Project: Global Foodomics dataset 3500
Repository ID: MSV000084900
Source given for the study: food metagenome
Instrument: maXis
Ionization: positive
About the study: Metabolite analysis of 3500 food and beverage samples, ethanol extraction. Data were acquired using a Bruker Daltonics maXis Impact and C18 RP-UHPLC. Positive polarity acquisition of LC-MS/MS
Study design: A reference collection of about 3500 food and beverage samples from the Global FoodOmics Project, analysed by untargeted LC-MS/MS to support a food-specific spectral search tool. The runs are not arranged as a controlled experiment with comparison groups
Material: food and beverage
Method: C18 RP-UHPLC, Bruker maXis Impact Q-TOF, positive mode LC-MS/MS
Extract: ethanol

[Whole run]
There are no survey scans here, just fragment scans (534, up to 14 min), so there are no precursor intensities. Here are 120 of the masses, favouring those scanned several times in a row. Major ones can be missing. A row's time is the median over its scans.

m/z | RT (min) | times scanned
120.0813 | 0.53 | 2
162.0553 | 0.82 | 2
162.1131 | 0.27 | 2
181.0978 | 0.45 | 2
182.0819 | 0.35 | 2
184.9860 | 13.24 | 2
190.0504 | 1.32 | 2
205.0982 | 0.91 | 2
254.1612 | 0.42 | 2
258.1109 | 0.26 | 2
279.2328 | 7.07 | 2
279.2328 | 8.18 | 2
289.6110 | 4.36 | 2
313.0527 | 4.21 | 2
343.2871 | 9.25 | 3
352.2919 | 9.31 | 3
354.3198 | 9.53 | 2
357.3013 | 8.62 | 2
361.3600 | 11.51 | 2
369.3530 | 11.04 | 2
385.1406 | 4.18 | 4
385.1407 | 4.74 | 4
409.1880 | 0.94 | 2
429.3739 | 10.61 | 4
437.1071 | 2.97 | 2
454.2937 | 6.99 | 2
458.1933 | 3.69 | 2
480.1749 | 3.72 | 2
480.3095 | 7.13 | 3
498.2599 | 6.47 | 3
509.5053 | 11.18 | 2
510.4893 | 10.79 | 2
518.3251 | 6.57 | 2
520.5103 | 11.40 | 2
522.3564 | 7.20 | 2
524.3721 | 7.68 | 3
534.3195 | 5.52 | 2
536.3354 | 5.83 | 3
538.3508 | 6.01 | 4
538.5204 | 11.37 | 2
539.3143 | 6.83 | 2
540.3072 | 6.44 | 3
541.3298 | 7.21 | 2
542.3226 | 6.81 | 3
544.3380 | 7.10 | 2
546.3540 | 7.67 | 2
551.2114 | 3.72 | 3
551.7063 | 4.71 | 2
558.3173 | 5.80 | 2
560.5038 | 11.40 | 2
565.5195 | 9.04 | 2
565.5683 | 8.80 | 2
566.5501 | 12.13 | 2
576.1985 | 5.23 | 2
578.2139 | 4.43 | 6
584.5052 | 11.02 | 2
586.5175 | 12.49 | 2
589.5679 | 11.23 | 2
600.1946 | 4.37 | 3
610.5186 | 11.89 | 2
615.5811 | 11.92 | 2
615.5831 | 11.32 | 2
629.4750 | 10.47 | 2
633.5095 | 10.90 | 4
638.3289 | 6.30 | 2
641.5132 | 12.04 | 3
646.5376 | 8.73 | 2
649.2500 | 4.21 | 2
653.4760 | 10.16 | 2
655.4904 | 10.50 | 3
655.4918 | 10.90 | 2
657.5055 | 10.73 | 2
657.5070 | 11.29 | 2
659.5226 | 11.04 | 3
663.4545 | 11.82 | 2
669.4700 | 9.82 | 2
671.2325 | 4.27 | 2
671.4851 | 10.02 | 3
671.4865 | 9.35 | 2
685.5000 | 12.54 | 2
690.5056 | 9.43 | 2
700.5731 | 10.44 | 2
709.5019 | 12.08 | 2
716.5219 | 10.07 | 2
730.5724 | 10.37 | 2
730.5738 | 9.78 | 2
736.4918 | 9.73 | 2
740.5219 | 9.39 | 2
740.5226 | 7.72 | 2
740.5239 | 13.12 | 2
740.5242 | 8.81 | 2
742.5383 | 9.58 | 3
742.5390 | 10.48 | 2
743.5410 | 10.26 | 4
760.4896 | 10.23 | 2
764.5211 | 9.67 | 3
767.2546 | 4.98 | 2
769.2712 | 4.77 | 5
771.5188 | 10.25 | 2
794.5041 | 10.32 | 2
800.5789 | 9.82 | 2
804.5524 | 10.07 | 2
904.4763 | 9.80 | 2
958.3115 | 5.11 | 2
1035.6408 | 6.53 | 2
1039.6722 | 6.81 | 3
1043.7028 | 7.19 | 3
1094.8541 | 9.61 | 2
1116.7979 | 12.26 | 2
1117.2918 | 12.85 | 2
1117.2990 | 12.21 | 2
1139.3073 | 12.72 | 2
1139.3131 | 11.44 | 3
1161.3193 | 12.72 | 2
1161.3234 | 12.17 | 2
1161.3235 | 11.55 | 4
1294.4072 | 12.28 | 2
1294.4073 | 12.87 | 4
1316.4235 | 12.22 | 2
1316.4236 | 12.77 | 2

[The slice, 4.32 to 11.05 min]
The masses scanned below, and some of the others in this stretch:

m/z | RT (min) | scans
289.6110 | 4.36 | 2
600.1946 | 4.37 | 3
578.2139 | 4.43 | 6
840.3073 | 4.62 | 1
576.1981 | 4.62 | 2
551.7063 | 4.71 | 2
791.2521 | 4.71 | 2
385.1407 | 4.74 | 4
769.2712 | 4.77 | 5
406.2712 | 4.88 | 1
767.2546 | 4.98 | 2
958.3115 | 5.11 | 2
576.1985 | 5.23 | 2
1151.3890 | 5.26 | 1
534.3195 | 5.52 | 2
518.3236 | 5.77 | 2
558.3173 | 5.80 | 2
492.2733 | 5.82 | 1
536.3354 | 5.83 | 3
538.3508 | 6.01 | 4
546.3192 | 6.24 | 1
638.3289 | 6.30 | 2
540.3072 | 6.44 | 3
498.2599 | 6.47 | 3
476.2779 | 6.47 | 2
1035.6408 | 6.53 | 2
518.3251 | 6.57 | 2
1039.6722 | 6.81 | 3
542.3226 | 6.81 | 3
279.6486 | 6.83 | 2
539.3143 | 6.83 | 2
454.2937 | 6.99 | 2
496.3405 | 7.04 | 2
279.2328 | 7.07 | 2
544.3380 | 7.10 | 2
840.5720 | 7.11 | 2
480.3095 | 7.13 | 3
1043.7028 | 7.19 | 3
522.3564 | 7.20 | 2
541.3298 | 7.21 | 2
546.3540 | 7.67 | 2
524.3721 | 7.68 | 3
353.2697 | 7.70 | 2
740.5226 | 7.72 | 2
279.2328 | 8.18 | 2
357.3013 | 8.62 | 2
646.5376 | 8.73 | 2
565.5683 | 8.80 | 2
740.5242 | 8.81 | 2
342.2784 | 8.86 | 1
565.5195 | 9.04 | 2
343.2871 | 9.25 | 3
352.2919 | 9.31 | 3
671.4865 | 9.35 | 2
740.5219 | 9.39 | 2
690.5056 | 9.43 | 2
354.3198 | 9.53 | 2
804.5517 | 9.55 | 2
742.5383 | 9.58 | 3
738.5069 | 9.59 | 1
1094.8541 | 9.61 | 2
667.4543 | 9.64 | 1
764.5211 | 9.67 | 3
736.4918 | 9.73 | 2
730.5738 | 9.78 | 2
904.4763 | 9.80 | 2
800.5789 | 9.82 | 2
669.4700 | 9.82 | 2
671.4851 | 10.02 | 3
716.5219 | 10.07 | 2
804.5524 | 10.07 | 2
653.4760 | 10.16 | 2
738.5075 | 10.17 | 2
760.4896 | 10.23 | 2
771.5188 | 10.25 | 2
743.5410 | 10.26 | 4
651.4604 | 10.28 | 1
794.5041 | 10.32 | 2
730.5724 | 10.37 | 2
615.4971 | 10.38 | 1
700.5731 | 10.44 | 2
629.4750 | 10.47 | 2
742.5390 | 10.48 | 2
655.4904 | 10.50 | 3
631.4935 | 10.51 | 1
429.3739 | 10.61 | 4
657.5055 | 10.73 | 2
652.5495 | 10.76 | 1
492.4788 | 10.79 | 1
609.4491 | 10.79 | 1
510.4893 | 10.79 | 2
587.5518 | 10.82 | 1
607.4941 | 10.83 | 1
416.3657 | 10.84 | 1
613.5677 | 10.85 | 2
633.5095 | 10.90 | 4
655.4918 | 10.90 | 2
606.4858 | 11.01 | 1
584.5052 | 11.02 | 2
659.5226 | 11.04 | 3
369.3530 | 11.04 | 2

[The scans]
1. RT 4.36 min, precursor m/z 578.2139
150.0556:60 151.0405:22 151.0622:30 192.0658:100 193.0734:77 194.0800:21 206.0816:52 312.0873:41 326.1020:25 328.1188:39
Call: Tentatively CC(=O)NCCc1ccc2c(c1)OC(c1ccc3c(c1)OC(NC(C)=O)C(c1ccc(O)c(O)c1)O3)C(NC(C)=O)O2 or a related isomer (C30H31N3O9, [M+H]+). Confidence 0.51. Class: Benzodioxanes.
Chance of each structure for C30H31N3O9 [M+H]+: CC(=O)NCCc1ccc2c(c1)OC(NC(C)=O)C(c1ccc3c(c1)OC(NC(C)=O)C(c1ccc(O)c(O)c1)O3)O2 (0.11); CC(=O)NCCc1ccc2c(c1)OC(c1ccc3c(c1)OC(NC(C)=O)C(c1ccc(O)c(O)c1)O3)C(NC(C)=O)O2 (0.11); CC(=O)NCCc1ccc2c(c1)OC(c1ccc3c(c1)OC(c1ccc(O)c(O)c1)C(NC(C)=O)O3)C(NC(C)=O)O2 (0.11); CC(=O)NCCc1ccc2c(c1)OC(NC(C)=O)C(c1ccc3c(c1)OC(c1ccc(O)c(O)c1)C(NC(C)=O)O3)O2 (0.10); not listed (0.57)
Peak formulas, by exact mass: 150.0556 = C8H8NO2+; 151.0405 = C8H7O3+; 192.0658 = C10H10NO3+; 193.0734 = C10H11NO3+•; 206.0816 = C11H12NO3+; 312.0873 = C17H14NO5+; 328.1188 = C18H18NO5+

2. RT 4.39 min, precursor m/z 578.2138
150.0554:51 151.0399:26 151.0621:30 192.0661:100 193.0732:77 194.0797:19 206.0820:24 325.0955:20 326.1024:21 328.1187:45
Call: Tentatively CC(=O)NCCc1ccc2c(c1)OC(c1ccc3c(c1)OC(NC(C)=O)C(c1ccc(O)c(O)c1)O3)C(NC(C)=O)O2 or a related isomer (C30H31N3O9, [M+H]+). Confidence 0.51. Class: Benzodioxanes.
Chance of each structure for C30H31N3O9 [M+H]+: CC(=O)NCCc1ccc2c(c1)OC(NC(C)=O)C(c1ccc3c(c1)OC(NC(C)=O)C(c1ccc(O)c(O)c1)O3)O2 (0.11); CC(=O)NCCc1ccc2c(c1)OC(c1ccc3c(c1)OC(NC(C)=O)C(c1ccc(O)c(O)c1)O3)C(NC(C)=O)O2 (0.11); CC(=O)NCCc1ccc2c(c1)OC(c1ccc3c(c1)OC(c1ccc(O)c(O)c1)C(NC(C)=O)O3)C(NC(C)=O)O2 (0.11); CC(=O)NCCc1ccc2c(c1)OC(NC(C)=O)C(c1ccc3c(c1)OC(c1ccc(O)c(O)c1)C(NC(C)=O)O3)O2 (0.10); not listed (0.57)
Peak formulas, by exact mass: 150.0554 = C8H8NO2+; 151.0399 = C8H7O3+; 192.0661 = C10H10NO3+; 206.0820 = C11H12NO3+; 325.0955 = C18H15NO5+•; 326.1024 = C18H16NO5+; 328.1187 = C18H18NO5+

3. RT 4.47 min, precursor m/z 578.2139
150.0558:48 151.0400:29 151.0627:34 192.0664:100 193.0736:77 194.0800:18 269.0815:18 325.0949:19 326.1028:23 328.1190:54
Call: Tentatively CC(=O)NCCc1ccc2c(c1)OC(c1ccc3c(c1)OC(NC(C)=O)C(c1ccc(O)c(O)c1)O3)C(NC(C)=O)O2 or a related isomer (C30H31N3O9, [M+H]+). Confidence 0.51. Class: Benzodioxanes.
Chance of each structure for C30H31N3O9 [M+H]+: CC(=O)NCCc1ccc2c(c1)OC(NC(C)=O)C(c1ccc3c(c1)OC(NC(C)=O)C(c1ccc(O)c(O)c1)O3)O2 (0.11); CC(=O)NCCc1ccc2c(c1)OC(c1ccc3c(c1)OC(NC(C)=O)C(c1ccc(O)c(O)c1)O3)C(NC(C)=O)O2 (0.11); CC(=O)NCCc1ccc2c(c1)OC(c1ccc3c(c1)OC(c1ccc(O)c(O)c1)C(NC(C)=O)O3)C(NC(C)=O)O2 (0.11); CC(=O)NCCc1ccc2c(c1)OC(NC(C)=O)C(c1ccc3c(c1)OC(c1ccc(O)c(O)c1)C(NC(C)=O)O3)O2 (0.10); not listed (0.57)
Peak formulas, by exact mass: 150.0558 = C8H8NO2+; 151.0400 = C8H7O3+; 151.0627 = C8H9NO2+•; 192.0664 = C10H10NO3+; 193.0736 = C10H11NO3+•; 269.0815 = C16H13O4+; 325.0949 = C15H17O8+; 326.1028 = C18H16NO5+; 328.1190 = C18H18NO5+

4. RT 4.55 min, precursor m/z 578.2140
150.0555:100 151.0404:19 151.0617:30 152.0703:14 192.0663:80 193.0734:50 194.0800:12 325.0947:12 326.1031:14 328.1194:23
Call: Tentatively CC(=O)NCCc1ccc2c(c1)OC(c1ccc3c(c1)OC(NC(C)=O)C(c1ccc(O)c(O)c1)O3)C(NC(C)=O)O2 or a related isomer (C30H31N3O9, [M+H]+). Confidence 0.51. Class: Benzodioxanes.
Chance of each structure for C30H31N3O9 [M+H]+: CC(=O)NCCc1ccc2c(c1)OC(NC(C)=O)C(c1ccc3c(c1)OC(NC(C)=O)C(c1ccc(O)c(O)c1)O3)O2 (0.11); CC(=O)NCCc1ccc2c(c1)OC(c1ccc3c(c1)OC(NC(C)=O)C(c1ccc(O)c(O)c1)O3)C(NC(C)=O)O2 (0.11); CC(=O)NCCc1ccc2c(c1)OC(c1ccc3c(c1)OC(c1ccc(O)c(O)c1)C(NC(C)=O)O3)C(NC(C)=O)O2 (0.11); CC(=O)NCCc1ccc2c(c1)OC(NC(C)=O)C(c1ccc3c(c1)OC(c1ccc(O)c(O)c1)C(NC(C)=O)O3)O2 (0.10); not listed (0.57)
Peak formulas, by exact mass: 150.0555 = C8H8NO2+; 151.0404 = C8H7O3+; 192.0663 = C10H10NO3+; 193.0734 = C10H11NO3+•; 325.0947 = C15H17O8+; 326.1031 = C18H16NO5+; 328.1194 = C18H18NO5+

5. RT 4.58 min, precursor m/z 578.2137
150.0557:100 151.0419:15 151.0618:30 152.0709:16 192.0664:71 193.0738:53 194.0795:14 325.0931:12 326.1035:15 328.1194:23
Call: Tentatively CC(=O)NCCc1ccc2c(c1)OC(c1ccc3c(c1)OC(NC(C)=O)C(c1ccc(O)c(O)c1)O3)C(NC(C)=O)O2 or a related isomer (C30H31N3O9, [M+H]+). Confidence 0.51. Class: Benzodioxanes.
Chance of each structure for C30H31N3O9 [M+H]+: CC(=O)NCCc1ccc2c(c1)OC(NC(C)=O)C(c1ccc3c(c1)OC(NC(C)=O)C(c1ccc(O)c(O)c1)O3)O2 (0.11); CC(=O)NCCc1ccc2c(c1)OC(c1ccc3c(c1)OC(NC(C)=O)C(c1ccc(O)c(O)c1)O3)C(NC(C)=O)O2 (0.11); CC(=O)NCCc1ccc2c(c1)OC(c1ccc3c(c1)OC(c1ccc(O)c(O)c1)C(NC(C)=O)O3)C(NC(C)=O)O2 (0.11); CC(=O)NCCc1ccc2c(c1)OC(NC(C)=O)C(c1ccc3c(c1)OC(c1ccc(O)c(O)c1)C(NC(C)=O)O3)O2 (0.10); not listed (0.57)
Peak formulas, by exact mass: 150.0557 = C8H8NO2+; 152.0709 = C8H10NO2+; 192.0664 = C10H10NO3+; 193.0738 = C10H11NO3+•; 325.0931 = C15H17O8+; 326.1035 = C18H16NO5+; 328.1194 = C18H18NO5+

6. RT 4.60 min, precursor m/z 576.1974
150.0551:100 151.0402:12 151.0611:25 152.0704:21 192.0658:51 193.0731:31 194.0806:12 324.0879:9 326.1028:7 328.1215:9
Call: Tentatively CC(=O)NC=Cc1ccc2c(c1)OC(c1ccc3c(c1)OC(c1ccc(O)c(O)c1)C(NC(C)=O)O3)C(NC(C)=O)O2 or a related isomer (C30H29N3O9, [M+H]+). Confidence 0.52. Class: Benzodioxanes.
Chance of each structure for C30H29N3O9 [M+H]+: CC(=O)NC=Cc1ccc2c(c1)OC(c1ccc3c(c1)OC(c1ccc(O)c(O)c1)C(NC(C)=O)O3)C(NC(C)=O)O2 (0.37); CC(=O)NC=Cc1ccc2c(c1)OC(NC(C)=O)C(c1ccc3c(c1)OC(NC(C)=O)C(c1ccc(O)c(O)c1)O3)O2 (in silico) (0.03); not listed (0.60)
Peak formulas, by exact mass: 150.0551 = C8H8NO2+; 151.0402 = C8H7O3+; 152.0704 = C8H10NO2+; 192.0658 = C10H10NO3+; 324.0879 = C18H14NO5+; 326.1028 = C18H16NO5+; 328.1215 = C18H18NO5+

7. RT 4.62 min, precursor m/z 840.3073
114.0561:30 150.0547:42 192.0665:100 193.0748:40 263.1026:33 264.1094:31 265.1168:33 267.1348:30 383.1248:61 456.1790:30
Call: By mass alone: 114.0561 C5H8NO2+.

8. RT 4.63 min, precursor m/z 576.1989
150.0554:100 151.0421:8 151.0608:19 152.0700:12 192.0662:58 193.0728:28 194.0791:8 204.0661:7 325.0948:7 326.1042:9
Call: Tentatively CC(=O)NC=Cc1ccc2c(c1)OC(c1ccc3c(c1)OC(c1ccc(O)c(O)c1)C(NC(C)=O)O3)C(NC(C)=O)O2 or a related isomer (C30H29N3O9, [M+H]+). Confidence 0.52. Class: Benzodioxanes.
Chance of each structure for C30H29N3O9 [M+H]+: CC(=O)NC=Cc1ccc2c(c1)OC(c1ccc3c(c1)OC(c1ccc(O)c(O)c1)C(NC(C)=O)O3)C(NC(C)=O)O2 (0.37); CC(=O)NC=Cc1ccc2c(c1)OC(NC(C)=O)C(c1ccc3c(c1)OC(NC(C)=O)C(c1ccc(O)c(O)c1)O3)O2 (in silico) (0.03); not listed (0.60)
Peak formulas, by exact mass: 150.0554 = C8H8NO2+; 192.0662 = C10H10NO3+; 193.0728 = C7H13O6+; 204.0661 = C11H10NO3+; 325.0948 = C15H17O8+; 326.1042 = C18H16NO5+

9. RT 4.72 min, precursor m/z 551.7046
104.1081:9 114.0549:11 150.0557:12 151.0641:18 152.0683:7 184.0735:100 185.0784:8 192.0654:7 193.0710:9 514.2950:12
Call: By mass alone: 114.0549 C5H8NO2+, 104.1081 C5H14NO+.

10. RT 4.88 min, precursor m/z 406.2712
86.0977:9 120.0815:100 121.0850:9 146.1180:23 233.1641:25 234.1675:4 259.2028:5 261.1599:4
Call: Ion C22H36N3O4+, likely [M+H]+ of C22H35N3O4; structure open. Confidence 0.98. Class: Polypeptides.
Peak formulas, by exact mass: 86.0977 = C5H12N+; 120.0815 = C8H10N+; 146.1180 = C7H16NO2+; 259.2028 = C13H27N2O3+ (C9H9NO lost); 261.1599 = C15H21N2O2+ (C7H15NO2 lost)

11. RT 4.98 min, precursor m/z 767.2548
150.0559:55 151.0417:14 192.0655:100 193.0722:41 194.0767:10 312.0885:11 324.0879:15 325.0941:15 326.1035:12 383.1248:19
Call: Ion formula probably C38H40N4NaO12+. Another ion of the same compound would help confirm this. Confidence 0.64.
Peak formulas, by exact mass: 150.0559 = C8H8NO2+; 312.0885 = C17H14NO5+

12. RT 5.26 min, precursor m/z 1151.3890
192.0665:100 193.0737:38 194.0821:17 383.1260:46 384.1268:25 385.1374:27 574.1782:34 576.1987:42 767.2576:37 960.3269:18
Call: Tentatively CC(=O)NC=Cc1ccc2c(c1)OC(c1ccc3c(c1)OC(c1ccc(O)c(O)c1)C(NC(C)=O)O3)C(NC(C)=O)O2 or a related isomer (C30H29N3O9, [2M+H]+). Another ion of the same compound would help confirm this. Confidence 0.51.
Peak formulas, by exact mass: 192.0665 = C10H10NO3+; 193.0737 = C8H9N4O2+; 194.0821 = C10H12NO3+

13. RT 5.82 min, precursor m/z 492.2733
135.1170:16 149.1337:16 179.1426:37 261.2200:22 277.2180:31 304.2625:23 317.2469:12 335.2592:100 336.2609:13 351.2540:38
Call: Neutral losses: C2H8NO4P to 351.2540. By mass alone: 149.1337 C11H17+, 135.1170 C10H15+.

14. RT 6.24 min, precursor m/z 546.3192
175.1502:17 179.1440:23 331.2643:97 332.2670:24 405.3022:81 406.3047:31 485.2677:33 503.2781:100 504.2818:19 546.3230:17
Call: Ion C27H49NO8P+, likely [M+H]+ of C27H48NO8P; structure open. Confidence 0.88. Class: Glycerophospholipids.
Chance of each structure for C27H48NO8P [M+H]+: CCCCCc1oc(C=CCCCCCCCCC(=O)OCC(O)COP(=O)(O)OCCN)c(C)c1C (in silico) (0.09); CCCCCc1oc(C=CCCCCCCCCC(=O)OC(CO)COP(=O)(O)OCCN)c(C)c1C (in silico) (0.03); not listed (0.88)
Peak formulas, by exact mass: 179.1440 = C12H19O+; 331.2643 = C22H35O2+; 405.3022 = C25H41O4+ (C2H8NO4P lost); 485.2677 = C25H42O7P+ (C2H7NO lost); 503.2781 = C25H44O8P+ (C2H5N lost); 546.3230 = C27H49NO8P+ precursor

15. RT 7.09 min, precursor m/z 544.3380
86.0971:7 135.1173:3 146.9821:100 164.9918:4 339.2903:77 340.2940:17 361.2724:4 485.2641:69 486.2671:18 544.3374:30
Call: The ion is C26H52NNaO7P+. Confidence 1.00. Class: Glycerophospholipids.
Peak formulas, by exact mass: 86.0971 = C5H12N+; 146.9821 = C2H5NaO4P+; 485.2641 = C23H43NaO7P+ (C3H9N lost); 544.3374 = C26H52NNaO7P+ precursor

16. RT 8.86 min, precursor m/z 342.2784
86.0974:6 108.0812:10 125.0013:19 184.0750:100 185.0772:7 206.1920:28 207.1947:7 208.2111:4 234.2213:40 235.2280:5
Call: By mass alone: 108.0812 C7H10N+, 86.0974 C5H12N+.

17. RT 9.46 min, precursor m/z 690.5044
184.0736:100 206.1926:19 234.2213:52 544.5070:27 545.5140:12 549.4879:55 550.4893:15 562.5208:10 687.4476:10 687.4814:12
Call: Ion formula probably C37H73NO8P+. Confidence 0.80.
Peak formulas, by exact mass: 184.0736 = C5H15NO4P+; 206.1926 = C14H24N+; 545.5140 = C33H69O5+ (C4H4NO3P lost); 549.4879 = C35H65O4+ (C2H8NO4P lost); 562.5208 = C36H68NO3+ (CH5O5P lost)

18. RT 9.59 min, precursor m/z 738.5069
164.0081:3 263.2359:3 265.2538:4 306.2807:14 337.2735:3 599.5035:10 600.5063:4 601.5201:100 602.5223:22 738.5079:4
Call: Ion C39H74NNaO8P+, likely [M+Na]+ of C39H74NO8P; structure open. Confidence 0.85. Class: Glycerophospholipids.
Peak formulas, by exact mass: 306.2807 = C20H36NO+; 599.5035 = C37H68NaO4+ (C2H6NO4P lost); 601.5201 = C37H70NaO4+ (C2H4NO4P lost); 738.5079 = C39H74NNaO8P+ precursor

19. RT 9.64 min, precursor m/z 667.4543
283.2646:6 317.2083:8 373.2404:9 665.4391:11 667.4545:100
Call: Ion formula probably C39H64NaO7+. A better scan would help confirm this.

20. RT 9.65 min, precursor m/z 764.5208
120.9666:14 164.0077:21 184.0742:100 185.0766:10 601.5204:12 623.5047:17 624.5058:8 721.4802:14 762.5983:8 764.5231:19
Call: Ion formula probably C41H76NNaO8P+. Confidence 0.58. Class: Glycerophospholipids.
Peak formulas, by exact mass: 721.4802 = C39H71NaO8P+ (C2H5N lost); 764.5231 = C41H76NNaO8P+ precursor

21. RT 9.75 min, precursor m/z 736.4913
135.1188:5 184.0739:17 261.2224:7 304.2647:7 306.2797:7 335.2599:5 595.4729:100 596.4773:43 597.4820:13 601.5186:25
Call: The ion is C41H71NO8P+.

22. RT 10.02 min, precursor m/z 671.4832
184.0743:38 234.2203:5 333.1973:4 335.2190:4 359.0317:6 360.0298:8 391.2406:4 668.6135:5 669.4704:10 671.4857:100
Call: Ranked ion formulas (unconfirmed): C34H68N2NaO9+, score 0.18.

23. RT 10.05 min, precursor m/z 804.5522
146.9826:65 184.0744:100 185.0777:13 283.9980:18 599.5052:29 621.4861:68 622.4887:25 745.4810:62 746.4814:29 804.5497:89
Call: Neutral losses: C3H9N to 745.4810. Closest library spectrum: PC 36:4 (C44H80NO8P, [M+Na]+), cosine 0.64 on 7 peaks; too weak to name it.

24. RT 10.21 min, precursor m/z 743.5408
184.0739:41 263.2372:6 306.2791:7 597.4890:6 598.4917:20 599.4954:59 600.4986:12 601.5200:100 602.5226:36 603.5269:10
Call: Ion formula probably C41H77NO8P+. What was isolated is the M+1 isotope of that ion. Confidence 0.70.

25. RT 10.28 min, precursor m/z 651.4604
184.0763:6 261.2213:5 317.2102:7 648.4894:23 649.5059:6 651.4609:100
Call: Ion formula probably C39H64NaO6+. A better scan would help confirm this.

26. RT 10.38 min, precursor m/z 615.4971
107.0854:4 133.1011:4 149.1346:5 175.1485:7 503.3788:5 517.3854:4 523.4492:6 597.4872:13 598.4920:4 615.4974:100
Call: The ion is C39H67O5+. A better scan would help confirm this.

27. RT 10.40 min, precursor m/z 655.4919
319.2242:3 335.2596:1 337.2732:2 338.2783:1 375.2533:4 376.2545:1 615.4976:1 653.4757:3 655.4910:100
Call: Ion C39H68NaO6+, likely [M+Na]+ of C39H68O6; structure open. Confidence 0.74. Class: Glycerolipids.
Peak formulas, by exact mass: 319.2242 = C18H32NaO3+; 335.2596 = C21H35O3+; 337.2732 = C19H38NaO3+; 655.4910 = C39H68NaO6+ precursor

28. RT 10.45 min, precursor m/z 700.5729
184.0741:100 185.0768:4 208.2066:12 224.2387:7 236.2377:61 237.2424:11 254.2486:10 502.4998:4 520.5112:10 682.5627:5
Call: Neutral losses: C6H12O6 to 520.5112. Ranked ion formulas (unconfirmed): C38H79NNaO8+, score 0.11.

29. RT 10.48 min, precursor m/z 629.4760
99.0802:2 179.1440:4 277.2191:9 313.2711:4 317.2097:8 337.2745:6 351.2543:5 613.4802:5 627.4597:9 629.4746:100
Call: Ion formula probably C37H66NaO6+.
Peak formulas, by exact mass: 99.0802 = C6H11O+; 179.1440 = C12H19O+; 277.2191 = C18H29O2+; 317.2097 = C18H30NaO3+; 629.4746 = C37H66NaO6+ precursor

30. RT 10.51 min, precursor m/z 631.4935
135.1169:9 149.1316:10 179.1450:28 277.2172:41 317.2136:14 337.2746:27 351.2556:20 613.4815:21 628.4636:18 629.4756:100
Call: The ion is C39H67O6+. A better scan would help confirm this.

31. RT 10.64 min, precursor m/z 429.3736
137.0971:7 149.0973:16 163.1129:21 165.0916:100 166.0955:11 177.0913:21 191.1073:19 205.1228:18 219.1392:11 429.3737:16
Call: Ion C29H49O2+, likely [M+H]+ of C29H48O2; structure open. Confidence 0.72. Class: Prenol lipids.
Peak formulas, by exact mass: 137.0971 = C9H13O+; 149.0973 = C10H13O+; 163.1129 = C11H15O+; 165.0916 = C10H13O2+; 177.0913 = C11H13O2+; 191.1073 = C12H15O2+; 205.1228 = C13H17O2+; 219.1392 = C14H19O2+; 429.3737 = C29H49O2+ precursor

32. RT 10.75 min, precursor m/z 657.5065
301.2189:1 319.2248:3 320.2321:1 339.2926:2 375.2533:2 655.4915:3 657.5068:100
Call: The ion is C39H70NaO6+. Confidence 0.97. Class: Glycerolipids.
Peak formulas, by exact mass: 301.2189 = C20H29O2+; 319.2248 = C18H32NaO3+; 339.2926 = C21H39O3+; 657.5068 = C39H70NaO6+ precursor

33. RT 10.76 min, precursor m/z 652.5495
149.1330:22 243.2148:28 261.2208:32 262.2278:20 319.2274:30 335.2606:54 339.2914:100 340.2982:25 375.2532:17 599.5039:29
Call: Ion formula probably C39H74NO6+.
Peak formulas, by exact mass: 149.1330 = C11H17+; 319.2274 = C20H31O3+; 335.2606 = C21H35O3+; 339.2914 = C21H39O3+; 599.5039 = C39H67O4+ (2 H2O + NH3 lost)

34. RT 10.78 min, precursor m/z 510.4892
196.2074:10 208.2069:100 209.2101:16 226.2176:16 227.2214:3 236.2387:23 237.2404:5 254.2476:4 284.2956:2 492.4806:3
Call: Likely the lipid Cer 32:1;O2 (C32H63NO3, [M+H]+). Confidence 0.74.
Peak formulas, by exact mass: 196.2074 = C13H26N+; 208.2069 = C14H26N+; 226.2176 = C14H28NO+; 236.2387 = C16H30N+; 254.2476 = C16H32NO+

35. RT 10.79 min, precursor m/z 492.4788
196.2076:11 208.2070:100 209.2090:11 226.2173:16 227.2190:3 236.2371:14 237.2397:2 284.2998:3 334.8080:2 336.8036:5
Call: Likely the lipid Cer 32:1;O2 (C32H63NO3, [M+H-H2O]+). Confidence 0.75.
Peak formulas, by exact mass: 196.2076 = C13H26N+; 208.2070 = C14H26N+; 226.2173 = C14H28NO+; 236.2371 = C16H30N+

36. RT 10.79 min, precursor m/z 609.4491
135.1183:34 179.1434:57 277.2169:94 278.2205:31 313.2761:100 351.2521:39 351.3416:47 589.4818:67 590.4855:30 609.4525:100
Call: The ion is C39H61O5+. A better scan would help confirm this. Confidence 0.91.
Peak formulas, by exact mass: 135.1183 = C10H15+; 179.1434 = C12H19O+; 277.2169 = C18H29O2+; 313.2761 = C19H37O3+; 609.4525 = C39H61O5+ precursor

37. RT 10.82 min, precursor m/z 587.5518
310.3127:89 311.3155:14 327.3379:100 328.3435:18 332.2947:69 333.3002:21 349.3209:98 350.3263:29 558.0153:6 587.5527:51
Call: Ion C38H71N2O2+, likely [M+H]+ of C38H70N2O2; structure open. Confidence 0.89. Class: Fatty Acyls.
Chance of each structure for C38H70N2O2 [M+H]+: CCC=CCC=CCC=CCCCCCCCC(=O)NCCCCNC(=O)CCCCCCCCCCCCCCC (in silico) (0.17); not listed (0.83)
Peak formulas, by exact mass: 310.3127 = C20H40NO+; 327.3379 = C20H43N2O+; 332.2947 = C22H38NO+; 587.5527 = C38H71N2O2+ precursor

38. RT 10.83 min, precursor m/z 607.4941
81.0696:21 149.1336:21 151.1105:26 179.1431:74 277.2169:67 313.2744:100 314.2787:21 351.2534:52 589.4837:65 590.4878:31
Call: Ion formula probably C37H67O6+.
Peak formulas, by exact mass: 81.0696 = C6H9+; 149.1336 = C11H17+; 179.1431 = C12H19O+; 277.2169 = C18H29O2+; 313.2744 = C19H37O3+; 351.2534 = C21H35O4+; 589.4837 = C37H65O5+ (H2O lost)

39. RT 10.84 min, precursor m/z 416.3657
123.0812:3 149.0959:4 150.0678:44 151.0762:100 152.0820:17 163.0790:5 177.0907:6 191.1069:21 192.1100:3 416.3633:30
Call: Ranked ion formulas (unconfirmed): C24H51NO2P+, score 0.10.

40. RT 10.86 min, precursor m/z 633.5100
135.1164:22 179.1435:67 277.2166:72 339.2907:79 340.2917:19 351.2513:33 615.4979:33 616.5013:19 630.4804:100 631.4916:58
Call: The ion is C39H69O6+. Confidence 0.92. Class: Glycerolipids.
Peak formulas, by exact mass: 179.1435 = C12H19O+; 277.2166 = C18H29O2+; 339.2907 = C21H39O3+; 615.4979 = C39H67O5+ (H2O lost)

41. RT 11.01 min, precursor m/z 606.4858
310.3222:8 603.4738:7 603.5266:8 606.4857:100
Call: Ion formula probably C38H65NNaO3+. Another ion of the same compound would help confirm this.

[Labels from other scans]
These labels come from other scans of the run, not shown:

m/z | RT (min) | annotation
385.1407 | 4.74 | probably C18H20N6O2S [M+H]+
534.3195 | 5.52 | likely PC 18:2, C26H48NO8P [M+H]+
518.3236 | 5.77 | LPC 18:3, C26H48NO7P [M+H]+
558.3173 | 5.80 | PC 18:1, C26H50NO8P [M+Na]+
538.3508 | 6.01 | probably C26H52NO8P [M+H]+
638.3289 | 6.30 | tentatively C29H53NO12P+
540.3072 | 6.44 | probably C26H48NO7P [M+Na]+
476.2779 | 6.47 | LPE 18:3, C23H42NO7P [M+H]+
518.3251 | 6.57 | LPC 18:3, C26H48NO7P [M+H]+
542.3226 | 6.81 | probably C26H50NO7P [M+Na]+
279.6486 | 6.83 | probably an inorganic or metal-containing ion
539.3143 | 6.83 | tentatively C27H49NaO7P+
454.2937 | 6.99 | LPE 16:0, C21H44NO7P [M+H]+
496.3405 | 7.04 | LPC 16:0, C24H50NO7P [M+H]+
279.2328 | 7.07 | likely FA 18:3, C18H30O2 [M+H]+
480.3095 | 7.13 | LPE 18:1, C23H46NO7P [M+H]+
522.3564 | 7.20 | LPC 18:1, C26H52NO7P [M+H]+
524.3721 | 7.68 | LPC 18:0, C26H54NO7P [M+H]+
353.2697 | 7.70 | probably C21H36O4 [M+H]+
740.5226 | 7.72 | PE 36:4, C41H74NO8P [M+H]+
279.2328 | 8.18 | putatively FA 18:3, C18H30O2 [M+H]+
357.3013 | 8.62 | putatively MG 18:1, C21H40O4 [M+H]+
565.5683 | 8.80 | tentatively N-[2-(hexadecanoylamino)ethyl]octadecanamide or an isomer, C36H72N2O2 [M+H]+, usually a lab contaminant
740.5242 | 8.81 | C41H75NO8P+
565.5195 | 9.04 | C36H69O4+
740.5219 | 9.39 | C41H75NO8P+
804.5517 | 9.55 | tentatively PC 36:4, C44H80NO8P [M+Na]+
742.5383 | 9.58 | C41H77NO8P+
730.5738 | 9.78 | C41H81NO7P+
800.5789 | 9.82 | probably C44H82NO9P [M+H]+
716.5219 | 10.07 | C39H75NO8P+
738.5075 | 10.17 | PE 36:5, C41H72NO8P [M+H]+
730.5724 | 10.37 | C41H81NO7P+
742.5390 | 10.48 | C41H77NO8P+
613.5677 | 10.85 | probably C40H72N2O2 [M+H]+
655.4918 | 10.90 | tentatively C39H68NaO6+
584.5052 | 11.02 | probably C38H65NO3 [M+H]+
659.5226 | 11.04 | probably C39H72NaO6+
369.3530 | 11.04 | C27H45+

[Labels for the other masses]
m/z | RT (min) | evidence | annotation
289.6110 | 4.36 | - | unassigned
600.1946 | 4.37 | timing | probably [M+Na]+ of the molecule that gives 578.2139 (C30H31N3O9)
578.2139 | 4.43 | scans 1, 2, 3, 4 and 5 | tentatively CC(=O)NCCc1ccc2c(c1)OC(c1ccc3c(c1)OC(NC(C)=O)C(c1ccc(O)c(O)c1)O3)C(NC(C)=O)O2 or an isomer, C30H31N3O9 [M+H]+
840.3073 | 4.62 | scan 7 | unassigned
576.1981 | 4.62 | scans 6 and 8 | tentatively CC(=O)NC=Cc1ccc2c(c1)OC(c1ccc3c(c1)OC(c1ccc(O)c(O)c1)C(NC(C)=O)O3)C(NC(C)=O)O2 or an isomer, C30H29N3O9 [M+H]+
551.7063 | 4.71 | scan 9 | unassigned
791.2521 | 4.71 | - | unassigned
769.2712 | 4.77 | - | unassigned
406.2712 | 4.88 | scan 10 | probably C22H35N3O4 [M+H]+
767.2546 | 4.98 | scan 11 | tentatively C38H40N4NaO12+
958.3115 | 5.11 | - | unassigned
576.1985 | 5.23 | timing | probably [M+H]+ of the molecule that gives 1151.3890 (C30H29N3O9)
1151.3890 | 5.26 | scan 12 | tentatively CC(=O)NC=Cc1ccc2c(c1)OC(c1ccc3c(c1)OC(c1ccc(O)c(O)c1)C(NC(C)=O)O3)C(NC(C)=O)O2 or an isomer, C30H29N3O9 [2M+H]+
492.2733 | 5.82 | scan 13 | unassigned
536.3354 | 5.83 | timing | probably [M+H]+ of the molecule that gives 558.3173 (PC 18:1)
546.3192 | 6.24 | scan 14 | probably C27H48NO8P [M+H]+
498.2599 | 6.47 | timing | probably [M+Na]+ of the molecule that gives 476.2779 (LPE 18:3)
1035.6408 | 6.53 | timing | probably [2M+H]+ of the molecule that gives 518.3251 (LPC 18:3)
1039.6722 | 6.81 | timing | probably [2M+H]+ of the molecule that gives 542.3226 (C26H50NO7P)
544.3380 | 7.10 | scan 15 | C26H52NNaO7P+
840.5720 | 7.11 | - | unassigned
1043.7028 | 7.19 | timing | probably [2M+H]+ of the molecule that gives 522.3564 (LPC 18:1)
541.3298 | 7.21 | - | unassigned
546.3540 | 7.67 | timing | probably [M+Na]+ of the molecule that gives 524.3721 (LPC 18:0)
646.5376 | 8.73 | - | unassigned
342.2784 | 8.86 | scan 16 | unassigned
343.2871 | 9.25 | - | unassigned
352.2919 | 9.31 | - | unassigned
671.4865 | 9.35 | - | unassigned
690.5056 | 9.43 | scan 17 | tentatively C37H73NO8P+
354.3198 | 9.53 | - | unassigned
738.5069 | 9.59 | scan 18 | probably C39H74NO8P [M+Na]+
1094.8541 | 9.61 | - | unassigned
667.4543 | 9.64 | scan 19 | tentatively C39H64NaO7+
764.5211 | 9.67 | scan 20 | tentatively C41H76NNaO8P+
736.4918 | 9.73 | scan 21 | probably C41H71NO8P+
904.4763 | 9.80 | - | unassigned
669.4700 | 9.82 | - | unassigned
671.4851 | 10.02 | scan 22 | unassigned
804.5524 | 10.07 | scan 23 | unassigned
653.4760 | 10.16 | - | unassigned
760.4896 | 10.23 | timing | probably [M+Na]+ of the molecule that gives 738.5075 (PE 36:5)
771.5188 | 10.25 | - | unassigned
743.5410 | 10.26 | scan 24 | perhaps an isotope peak of C41H77NO8P+
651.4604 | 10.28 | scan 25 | tentatively C39H64NaO6+
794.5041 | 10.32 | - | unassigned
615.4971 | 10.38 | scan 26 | probably C39H67O5+
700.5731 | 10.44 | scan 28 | unassigned
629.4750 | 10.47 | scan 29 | tentatively C37H66NaO6+
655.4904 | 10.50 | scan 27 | probably C39H68O6 [M+Na]+
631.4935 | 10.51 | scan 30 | probably C39H67O6+
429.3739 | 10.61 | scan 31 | probably C29H48O2 [M+H]+
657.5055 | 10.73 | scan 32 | C39H70NaO6+
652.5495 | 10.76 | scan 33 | tentatively C39H74NO6+
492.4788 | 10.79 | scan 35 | likely Cer 32:1;O2, C32H63NO3 [M+H-H2O]+
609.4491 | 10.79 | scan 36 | probably C39H61O5+
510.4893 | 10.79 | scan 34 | likely Cer 32:1;O2, C32H63NO3 [M+H]+
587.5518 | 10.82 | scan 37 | probably C38H70N2O2 [M+H]+
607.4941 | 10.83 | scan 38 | tentatively C37H67O6+
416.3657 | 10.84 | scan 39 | unassigned
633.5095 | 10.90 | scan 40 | C39H69O6+
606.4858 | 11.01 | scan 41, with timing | probably [M+Na]+ of the molecule that gives 584.5052 (C38H65NO3)

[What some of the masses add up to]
- At 4.43 min, 2 masses probably come from one molecule, tentatively CC(=O)NCCc1ccc2c(c1)OC(c1ccc3c(c1)OC(NC(C)=O)C(c1ccc(O)c(O)c1)O3)C(NC(C)=O)O2 or an isomer (C30H31N3O9): 578.2139 [M+H]+ and 600.1946 [M+Na]+.
- At 5.26 min, 2 masses probably come from one molecule, tentatively CC(=O)NC=Cc1ccc2c(c1)OC(c1ccc3c(c1)OC(c1ccc(O)c(O)c1)C(NC(C)=O)O3)C(NC(C)=O)O2 or an isomer (C30H29N3O9): 1151.3890 [2M+H]+ and 576.1985 [M+H]+.
- At 5.80 min, 2 masses probably come from one molecule, PC 18:1 (C26H50NO8P): 558.3173 [M+Na]+ and 536.3354 [M+H]+.
- At 6.47 min, 2 masses probably come from one molecule, LPE 18:3 (C23H42NO7P): 476.2779 [M+H]+ and 498.2599 [M+Na]+.
- At 6.57 min, 2 masses probably come from one molecule, LPC 18:3 (C26H48NO7P): 518.3251 [M+H]+ and 1035.6408 [2M+H]+.
- At 6.81 min, 2 masses probably come from one molecule, C26H50NO7P: 542.3226 [M+Na]+ and 1039.6722 [2M+H]+.
- At 7.20 min, 2 masses probably come from one molecule, LPC 18:1 (C26H52NO7P): 522.3564 [M+H]+ and 1043.7028 [2M+H]+.
- At 7.68 min, 2 masses probably come from one molecule, LPC 18:0 (C26H54NO7P): 524.3721 [M+H]+ and 546.3540 [M+Na]+.
- At 10.17 min, 2 masses probably come from one molecule, PE 36:5 (C41H72NO8P): 738.5075 [M+H]+ and 760.4896 [M+Na]+.
- At 11.02 min, 2 masses probably come from one molecule, C38H65NO3: 584.5052 [M+H]+ and 606.4858 [M+Na]+.